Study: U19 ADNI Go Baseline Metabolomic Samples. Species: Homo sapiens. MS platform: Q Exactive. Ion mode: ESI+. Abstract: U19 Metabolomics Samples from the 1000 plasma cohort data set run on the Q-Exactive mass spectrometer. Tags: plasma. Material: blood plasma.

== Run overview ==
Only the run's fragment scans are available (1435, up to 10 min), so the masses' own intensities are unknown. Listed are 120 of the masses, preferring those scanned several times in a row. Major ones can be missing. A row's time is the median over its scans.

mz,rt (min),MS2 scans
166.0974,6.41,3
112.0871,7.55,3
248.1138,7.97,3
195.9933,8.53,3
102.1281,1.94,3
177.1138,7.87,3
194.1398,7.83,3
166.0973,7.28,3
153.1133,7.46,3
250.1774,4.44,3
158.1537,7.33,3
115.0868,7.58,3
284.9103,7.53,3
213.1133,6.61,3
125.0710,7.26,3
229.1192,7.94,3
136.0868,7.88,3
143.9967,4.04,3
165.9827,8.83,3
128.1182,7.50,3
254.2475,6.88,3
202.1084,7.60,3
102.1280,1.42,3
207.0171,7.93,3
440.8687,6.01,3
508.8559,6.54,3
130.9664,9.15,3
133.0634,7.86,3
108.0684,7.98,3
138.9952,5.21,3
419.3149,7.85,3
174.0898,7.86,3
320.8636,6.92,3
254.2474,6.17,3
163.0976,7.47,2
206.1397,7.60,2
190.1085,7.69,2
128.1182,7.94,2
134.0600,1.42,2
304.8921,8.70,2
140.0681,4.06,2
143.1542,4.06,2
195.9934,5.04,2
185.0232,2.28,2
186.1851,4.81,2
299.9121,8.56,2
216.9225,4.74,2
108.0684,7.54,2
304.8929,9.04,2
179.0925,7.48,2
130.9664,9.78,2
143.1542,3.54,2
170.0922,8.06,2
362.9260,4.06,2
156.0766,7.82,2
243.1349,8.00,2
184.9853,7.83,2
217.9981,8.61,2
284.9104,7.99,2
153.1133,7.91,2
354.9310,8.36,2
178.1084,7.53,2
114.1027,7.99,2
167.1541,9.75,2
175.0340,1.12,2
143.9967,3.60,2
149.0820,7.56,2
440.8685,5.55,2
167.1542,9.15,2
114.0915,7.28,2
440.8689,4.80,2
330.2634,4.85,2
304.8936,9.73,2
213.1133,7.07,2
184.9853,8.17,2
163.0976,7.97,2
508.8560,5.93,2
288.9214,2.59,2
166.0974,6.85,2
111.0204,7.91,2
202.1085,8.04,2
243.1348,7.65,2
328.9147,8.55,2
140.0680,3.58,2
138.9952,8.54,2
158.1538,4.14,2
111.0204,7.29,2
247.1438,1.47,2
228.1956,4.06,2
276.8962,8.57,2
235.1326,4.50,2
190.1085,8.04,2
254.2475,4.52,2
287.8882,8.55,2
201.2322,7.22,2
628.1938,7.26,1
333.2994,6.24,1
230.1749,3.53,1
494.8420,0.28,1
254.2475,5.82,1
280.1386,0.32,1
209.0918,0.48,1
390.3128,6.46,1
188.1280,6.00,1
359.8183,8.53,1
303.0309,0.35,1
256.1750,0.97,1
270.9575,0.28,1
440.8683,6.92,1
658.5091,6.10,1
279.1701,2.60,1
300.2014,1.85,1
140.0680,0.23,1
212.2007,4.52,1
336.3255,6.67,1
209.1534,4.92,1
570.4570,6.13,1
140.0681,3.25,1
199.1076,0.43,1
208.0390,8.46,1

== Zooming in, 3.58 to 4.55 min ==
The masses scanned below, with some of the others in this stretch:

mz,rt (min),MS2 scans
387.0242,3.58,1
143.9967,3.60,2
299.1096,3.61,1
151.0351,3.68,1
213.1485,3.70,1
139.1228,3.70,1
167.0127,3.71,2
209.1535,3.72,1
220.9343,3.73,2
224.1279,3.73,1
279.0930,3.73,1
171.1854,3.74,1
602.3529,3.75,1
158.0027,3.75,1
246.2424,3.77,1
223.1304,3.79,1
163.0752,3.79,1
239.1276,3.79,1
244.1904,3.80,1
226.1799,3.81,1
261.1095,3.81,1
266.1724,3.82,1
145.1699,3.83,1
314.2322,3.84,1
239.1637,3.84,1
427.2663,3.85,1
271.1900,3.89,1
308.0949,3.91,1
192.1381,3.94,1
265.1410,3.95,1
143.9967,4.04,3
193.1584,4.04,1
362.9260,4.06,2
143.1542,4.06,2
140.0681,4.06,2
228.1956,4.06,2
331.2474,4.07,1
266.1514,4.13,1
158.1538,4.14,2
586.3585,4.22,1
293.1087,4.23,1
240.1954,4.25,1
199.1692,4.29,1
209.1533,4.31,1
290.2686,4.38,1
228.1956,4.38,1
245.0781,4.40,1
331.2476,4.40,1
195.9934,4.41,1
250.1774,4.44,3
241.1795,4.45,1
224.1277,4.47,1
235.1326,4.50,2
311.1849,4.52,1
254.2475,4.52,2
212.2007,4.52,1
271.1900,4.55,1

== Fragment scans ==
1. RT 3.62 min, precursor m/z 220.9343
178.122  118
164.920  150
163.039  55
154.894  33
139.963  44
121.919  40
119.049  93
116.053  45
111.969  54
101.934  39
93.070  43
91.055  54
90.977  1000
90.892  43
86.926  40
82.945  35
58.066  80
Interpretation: Reads as inorganic or metal-containing ion.

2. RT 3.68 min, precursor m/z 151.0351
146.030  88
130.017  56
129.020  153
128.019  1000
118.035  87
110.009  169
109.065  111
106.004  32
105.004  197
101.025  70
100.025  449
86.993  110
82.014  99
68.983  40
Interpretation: Reads as magnesium adduct ion (MgC5H7N2O2+).

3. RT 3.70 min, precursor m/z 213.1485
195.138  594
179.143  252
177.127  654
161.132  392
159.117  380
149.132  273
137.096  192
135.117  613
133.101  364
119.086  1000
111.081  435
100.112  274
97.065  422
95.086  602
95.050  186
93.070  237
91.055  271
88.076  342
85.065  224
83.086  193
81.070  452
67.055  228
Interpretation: Likely formula C12H20O3 ([M+H]+, ion C12H21O3+).
Peaks:
- m/z 67.055 C5H7+
- m/z 81.070 C6H9+
- m/z 83.086 C6H11+
- m/z 85.065 C5H9O+
- m/z 91.055 C7H7+
- m/z 93.070 C7H9+
- m/z 95.050 C6H7O+
- m/z 95.086 C7H11+
- m/z 97.065 C6H9O+
- m/z 111.081 C7H11O+
- m/z 119.086 C9H11+
- m/z 133.101 C10H13+
- m/z 135.117 C10H15+
- m/z 137.096 C9H13O+
- m/z 149.132 C11H17+
- m/z 159.117 C12H15+
- m/z 177.127 C12H17O+
- m/z 195.138 C12H19O2+

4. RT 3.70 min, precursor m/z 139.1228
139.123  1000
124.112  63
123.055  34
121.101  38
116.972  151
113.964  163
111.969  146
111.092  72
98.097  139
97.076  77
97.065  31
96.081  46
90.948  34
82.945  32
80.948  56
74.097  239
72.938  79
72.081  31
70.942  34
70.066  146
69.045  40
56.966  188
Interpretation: Ion formula probably C8H15N2+. This spectrum alone may not be enough to confirm it.

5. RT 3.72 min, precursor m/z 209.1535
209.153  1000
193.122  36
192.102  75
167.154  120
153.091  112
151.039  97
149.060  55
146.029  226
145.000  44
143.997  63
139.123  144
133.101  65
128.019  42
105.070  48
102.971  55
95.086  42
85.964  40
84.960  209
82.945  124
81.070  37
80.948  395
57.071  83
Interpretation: The ion is C13H21O2+. This scan alone may not settle the call. Much of the strong signal is not assigned to this ion.

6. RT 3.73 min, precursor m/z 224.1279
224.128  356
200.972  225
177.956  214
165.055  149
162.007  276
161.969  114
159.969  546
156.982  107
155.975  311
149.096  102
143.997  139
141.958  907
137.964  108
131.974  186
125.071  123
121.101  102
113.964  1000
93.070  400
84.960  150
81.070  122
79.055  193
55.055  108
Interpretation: Ion formula probably C12H18NO3+. This spectrum alone may not be enough to confirm it. Much of the strong signal is not assigned to this ion.

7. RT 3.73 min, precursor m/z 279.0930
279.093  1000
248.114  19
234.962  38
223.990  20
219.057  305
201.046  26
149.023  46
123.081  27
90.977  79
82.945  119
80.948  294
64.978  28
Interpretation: The ion is C18H16OP+. This scan alone may not settle the call.

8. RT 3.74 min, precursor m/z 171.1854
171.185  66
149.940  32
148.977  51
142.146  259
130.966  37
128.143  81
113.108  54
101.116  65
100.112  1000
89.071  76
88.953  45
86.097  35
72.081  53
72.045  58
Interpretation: Likely formula C10H22N2 ([M+H]+, ion C10H23N2+).
Chance of each structure for C10H22N2 [M+H]+:
- N,N,N',N'-tetraethylethene-1,2-diamine, CCN(C=CN(CC)CC)CC, p=0.17
- none of these, p=0.83
Peaks:
- m/z 72.081 C4H10N+
- m/z 100.112 C6H14N+
- m/z 113.108 C6H13N2+
- m/z 128.143 C8H18N+
- m/z 171.185 C10H23N2+ precursor

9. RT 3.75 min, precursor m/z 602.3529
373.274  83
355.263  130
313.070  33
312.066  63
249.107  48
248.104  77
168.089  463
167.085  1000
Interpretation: [M+NH4]+ of C30H48O11; a weak lead is Cholic acid glucuronide, CC(CCC(=O)O)C1CCC2C3C(O)CC4CC(OC5OC(C(=O)O)C(O)C(O)C5O)CCC4(C)C3CC(O)C12C or something close to it. This scan alone may not settle the call.
Peaks:
- m/z 167.085 C13H11+
- m/z 373.274 C24H37O3+

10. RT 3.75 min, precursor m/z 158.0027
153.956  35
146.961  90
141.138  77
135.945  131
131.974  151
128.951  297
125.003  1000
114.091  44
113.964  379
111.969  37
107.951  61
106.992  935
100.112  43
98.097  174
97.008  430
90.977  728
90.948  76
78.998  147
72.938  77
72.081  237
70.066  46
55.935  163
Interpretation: Not annotated.

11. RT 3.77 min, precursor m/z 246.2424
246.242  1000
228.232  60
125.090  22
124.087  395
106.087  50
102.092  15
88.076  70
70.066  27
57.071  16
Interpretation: The ion is C14H32NO2+.

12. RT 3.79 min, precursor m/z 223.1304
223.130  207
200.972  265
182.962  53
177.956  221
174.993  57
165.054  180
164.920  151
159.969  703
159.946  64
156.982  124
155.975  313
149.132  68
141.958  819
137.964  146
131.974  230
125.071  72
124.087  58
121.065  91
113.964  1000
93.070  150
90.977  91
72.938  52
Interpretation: The ion is C11H20NaO3+. This ion alone may not settle the call. Much of the strong signal is not assigned to this ion.

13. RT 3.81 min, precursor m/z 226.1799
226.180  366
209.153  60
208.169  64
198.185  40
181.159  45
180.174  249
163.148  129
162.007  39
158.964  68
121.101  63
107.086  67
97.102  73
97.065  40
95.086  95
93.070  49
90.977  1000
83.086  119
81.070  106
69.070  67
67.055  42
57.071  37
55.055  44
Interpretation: Ion formula probably C13H24NO2+. Much of the strong signal is not assigned to this ion.

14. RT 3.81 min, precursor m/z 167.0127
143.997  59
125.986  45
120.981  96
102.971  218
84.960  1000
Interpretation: Reads as inorganic or metal-containing ion.

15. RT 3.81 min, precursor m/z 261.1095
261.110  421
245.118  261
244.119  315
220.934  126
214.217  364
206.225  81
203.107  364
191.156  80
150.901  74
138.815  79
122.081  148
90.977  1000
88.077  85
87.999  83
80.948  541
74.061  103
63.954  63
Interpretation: The ion is C13H18NaO4+. This ion alone may not settle the call. Much of the strong signal is not assigned to this ion.

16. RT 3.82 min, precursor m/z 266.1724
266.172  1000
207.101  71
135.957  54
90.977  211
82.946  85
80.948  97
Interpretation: Ion formula probably C13H25NNaO3+. This ion alone may not settle the call.

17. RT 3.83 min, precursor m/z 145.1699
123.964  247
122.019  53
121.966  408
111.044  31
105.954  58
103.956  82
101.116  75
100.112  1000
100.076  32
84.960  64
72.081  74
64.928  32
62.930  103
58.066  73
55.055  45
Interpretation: Likely formula C8H20N2 ([M+H]+, ion C8H21N2+).
Chance of each structure for C8H20N2 [M+H]+:
- N,N'-diethylbutane-1,4-diamine, CCNCCCCNCC, p=0.28
- none of these, p=0.72
Peaks:
- m/z 55.055 C4H7+
- m/z 58.066 C3H8N+
- m/z 72.081 C4H10N+
- m/z 100.112 C6H14N+

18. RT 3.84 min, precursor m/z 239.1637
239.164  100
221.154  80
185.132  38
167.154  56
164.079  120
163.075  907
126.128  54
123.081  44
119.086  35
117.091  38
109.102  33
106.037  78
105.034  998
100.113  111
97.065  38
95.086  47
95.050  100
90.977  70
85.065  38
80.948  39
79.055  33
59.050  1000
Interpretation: Ion formula probably C14H23O3+. This ion alone may not settle the call.
Peaks:
- m/z 59.050 C3H7O+
- m/z 95.050 C6H7O+
- m/z 95.086 C7H11+
- m/z 105.034 C7H5O+
- m/z 123.081 C8H11O+
- m/z 221.154 C14H21O2+
- m/z 239.164 C14H23O3+ precursor

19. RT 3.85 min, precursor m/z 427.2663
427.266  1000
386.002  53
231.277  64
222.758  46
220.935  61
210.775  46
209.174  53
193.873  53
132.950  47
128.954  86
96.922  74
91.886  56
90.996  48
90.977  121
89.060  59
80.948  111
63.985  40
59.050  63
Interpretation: The ion is C21H40NaO7+. This ion alone may not settle the call.

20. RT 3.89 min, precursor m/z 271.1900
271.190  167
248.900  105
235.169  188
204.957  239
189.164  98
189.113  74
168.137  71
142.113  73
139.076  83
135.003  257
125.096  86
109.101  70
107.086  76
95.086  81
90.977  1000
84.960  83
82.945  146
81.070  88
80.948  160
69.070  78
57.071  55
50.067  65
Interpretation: The ion is C15H27O4+. This scan alone may not settle the call. Much of the strong signal is not assigned to this ion.

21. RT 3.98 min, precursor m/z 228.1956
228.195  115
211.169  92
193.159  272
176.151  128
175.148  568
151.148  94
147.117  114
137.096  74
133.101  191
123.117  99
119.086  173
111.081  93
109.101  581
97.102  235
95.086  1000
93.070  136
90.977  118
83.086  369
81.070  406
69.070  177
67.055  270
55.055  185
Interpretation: The ion is C13H26NO2+. Likely class: Fatty Acyls.
Peaks:
- m/z 55.055 C4H7+
- m/z 67.055 C5H7+
- m/z 69.070 C5H9+
- m/z 81.070 C6H9+
- m/z 83.086 C6H11+
- m/z 93.070 C7H9+
- m/z 95.086 C7H11+
- m/z 97.102 C7H13+
- m/z 109.101 C8H13+
- m/z 111.081 C7H11O+
- m/z 119.086 C9H11+
- m/z 123.117 C9H15+
- m/z 133.101 C10H13+
- m/z 147.117 C11H15+
- m/z 151.148 C11H19+
- m/z 175.148 C13H19+
- m/z 193.159 C13H21O+
- m/z 211.169 C13H23O2+
- m/z 228.195 C13H26NO2+ precursor

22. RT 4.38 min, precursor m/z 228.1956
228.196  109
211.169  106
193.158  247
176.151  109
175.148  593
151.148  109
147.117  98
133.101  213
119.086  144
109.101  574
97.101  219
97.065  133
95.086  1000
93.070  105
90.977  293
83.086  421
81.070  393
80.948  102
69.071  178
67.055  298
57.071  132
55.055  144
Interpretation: The ion is C13H26NO2+.
Peaks:
- m/z 55.055 C4H7+
- m/z 57.071 C4H9+
- m/z 67.055 C5H7+
- m/z 69.071 C5H9+
- m/z 81.070 C6H9+
- m/z 83.086 C6H11+
- m/z 93.070 C7H9+
- m/z 95.086 C7H11+
- m/z 97.065 C6H9O+
- m/z 97.101 C7H13+
- m/z 109.101 C8H13+
- m/z 119.086 C9H11+
- m/z 133.101 C10H13+
- m/z 147.117 C11H15+
- m/z 151.148 C11H19+
- m/z 175.148 C13H19+
- m/z 193.158 C13H21O+
- m/z 211.169 C13H23O2+
- m/z 228.196 C13H26NO2+ precursor

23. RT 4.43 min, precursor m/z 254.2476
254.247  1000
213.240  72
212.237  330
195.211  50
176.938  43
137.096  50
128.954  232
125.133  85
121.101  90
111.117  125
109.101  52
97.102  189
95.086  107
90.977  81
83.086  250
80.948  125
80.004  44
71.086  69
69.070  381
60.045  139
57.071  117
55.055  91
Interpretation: The ion is C16H32NO+.
Chance of each structure:
- N-[(Z)-tetradec-9-enyl]acetamide, CCCCC=CCCCCCCCCNC(C)=O as [M+H]+, p=0.12
- N-(3-hydroxytetradecan-2-yl)acetamide, CCCCCCCCCCCC(O)C(C)NC(C)=O as [M+H-H2O]+, p=0.07
- none of these, p=0.81
Peaks:
- m/z 55.055 C4H7+
- m/z 57.071 C4H9+
- m/z 60.045 C2H6NO+
- m/z 69.070 C5H9+
- m/z 71.086 C5H11+
- m/z 83.086 C6H11+
- m/z 95.086 C7H11+
- m/z 97.102 C7H13+
- m/z 109.101 C8H13+
- m/z 111.117 C8H15+
- m/z 121.101 C9H13+
- m/z 125.133 C9H17+
- m/z 137.096 C9H13O+
- m/z 195.211 C14H27+
- m/z 212.237 C14H30N+
- m/z 254.247 C16H32NO+ precursor

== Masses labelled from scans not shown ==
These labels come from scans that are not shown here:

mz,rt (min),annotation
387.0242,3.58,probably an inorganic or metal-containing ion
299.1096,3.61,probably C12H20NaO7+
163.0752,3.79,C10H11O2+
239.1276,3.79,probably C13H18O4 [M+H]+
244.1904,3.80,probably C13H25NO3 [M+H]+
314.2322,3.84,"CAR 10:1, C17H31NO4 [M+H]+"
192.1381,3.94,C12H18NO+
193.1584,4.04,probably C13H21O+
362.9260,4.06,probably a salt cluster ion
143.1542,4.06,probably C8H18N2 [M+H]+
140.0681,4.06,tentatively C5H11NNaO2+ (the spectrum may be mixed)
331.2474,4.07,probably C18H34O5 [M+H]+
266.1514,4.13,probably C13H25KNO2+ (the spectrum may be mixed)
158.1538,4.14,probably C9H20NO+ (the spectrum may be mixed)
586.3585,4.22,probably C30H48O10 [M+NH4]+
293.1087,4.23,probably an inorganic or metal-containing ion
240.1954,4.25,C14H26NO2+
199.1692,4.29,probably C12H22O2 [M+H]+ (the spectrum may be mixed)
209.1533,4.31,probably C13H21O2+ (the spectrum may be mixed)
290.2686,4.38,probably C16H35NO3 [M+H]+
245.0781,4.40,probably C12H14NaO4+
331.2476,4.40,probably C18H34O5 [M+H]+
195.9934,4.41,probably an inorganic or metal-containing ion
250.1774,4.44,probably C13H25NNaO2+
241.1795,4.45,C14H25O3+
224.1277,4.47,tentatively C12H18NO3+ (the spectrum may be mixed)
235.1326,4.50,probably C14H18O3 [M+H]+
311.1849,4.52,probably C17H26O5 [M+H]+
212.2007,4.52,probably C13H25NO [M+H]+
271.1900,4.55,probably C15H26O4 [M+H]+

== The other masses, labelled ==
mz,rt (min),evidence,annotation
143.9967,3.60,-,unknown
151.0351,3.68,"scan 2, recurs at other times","probably a magnesium adduct ion (perhaps background, or a peak's tail)"
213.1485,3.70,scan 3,probably C12H20O3 [M+H]+
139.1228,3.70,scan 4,tentatively C8H15N2+
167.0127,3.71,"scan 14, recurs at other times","probably an inorganic or metal-containing ion (perhaps background, or a peak's tail)"
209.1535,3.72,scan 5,probably C13H21O2+ (the spectrum may be mixed)
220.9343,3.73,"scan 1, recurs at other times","probably an inorganic or metal-containing ion (perhaps background, or a peak's tail)"
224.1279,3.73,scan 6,tentatively C12H18NO3+ (the spectrum may be mixed)
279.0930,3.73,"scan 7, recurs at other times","probably C18H16OP+ (perhaps background, or a peak's tail)"
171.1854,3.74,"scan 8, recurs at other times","probably C10H22N2 [M+H]+ (perhaps background, or a peak's tail)"
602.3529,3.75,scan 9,"tentatively Cholic acid glucuronide or an isomer, C30H48O11 [M+NH4]+"
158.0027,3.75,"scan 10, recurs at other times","unknown (perhaps background, or a peak's tail)"
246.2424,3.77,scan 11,probably C14H32NO2+
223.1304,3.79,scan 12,probably C11H20NaO3+ (the spectrum may be mixed)
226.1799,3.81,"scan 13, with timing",probably [M+H-H2O]+ of the molecule that gives 244.1904 (C13H25NO3)
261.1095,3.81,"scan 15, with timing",probably [M+Na]+ of the molecule that gives 239.1276 (C13H18O4)
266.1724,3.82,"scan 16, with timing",probably [M+Na]+ of the molecule that gives 244.1904 (C13H25NO3)
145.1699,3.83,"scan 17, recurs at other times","probably C8H20N2 [M+H]+ (perhaps background, or a peak's tail)"
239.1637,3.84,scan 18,tentatively C14H23O3+
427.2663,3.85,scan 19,probably C21H40NaO7+
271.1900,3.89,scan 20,probably C15H27O4+ (the spectrum may be mixed)
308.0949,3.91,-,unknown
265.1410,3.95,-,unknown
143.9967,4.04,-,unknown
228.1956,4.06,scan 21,C13H26NO2+
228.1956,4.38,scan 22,C13H26NO2+
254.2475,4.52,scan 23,C16H32NO+

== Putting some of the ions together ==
- At 3.79 min, 2 masses probably come from one molecule, C13H18O4: 239.1276 [M+H]+ and 261.1095 [M+Na]+.
- At 3.80 min, 3 masses probably come from one molecule, C13H25NO3: 244.1904 [M+H]+, 266.1724 [M+Na]+ and 226.1799 [M+H-H2O]+.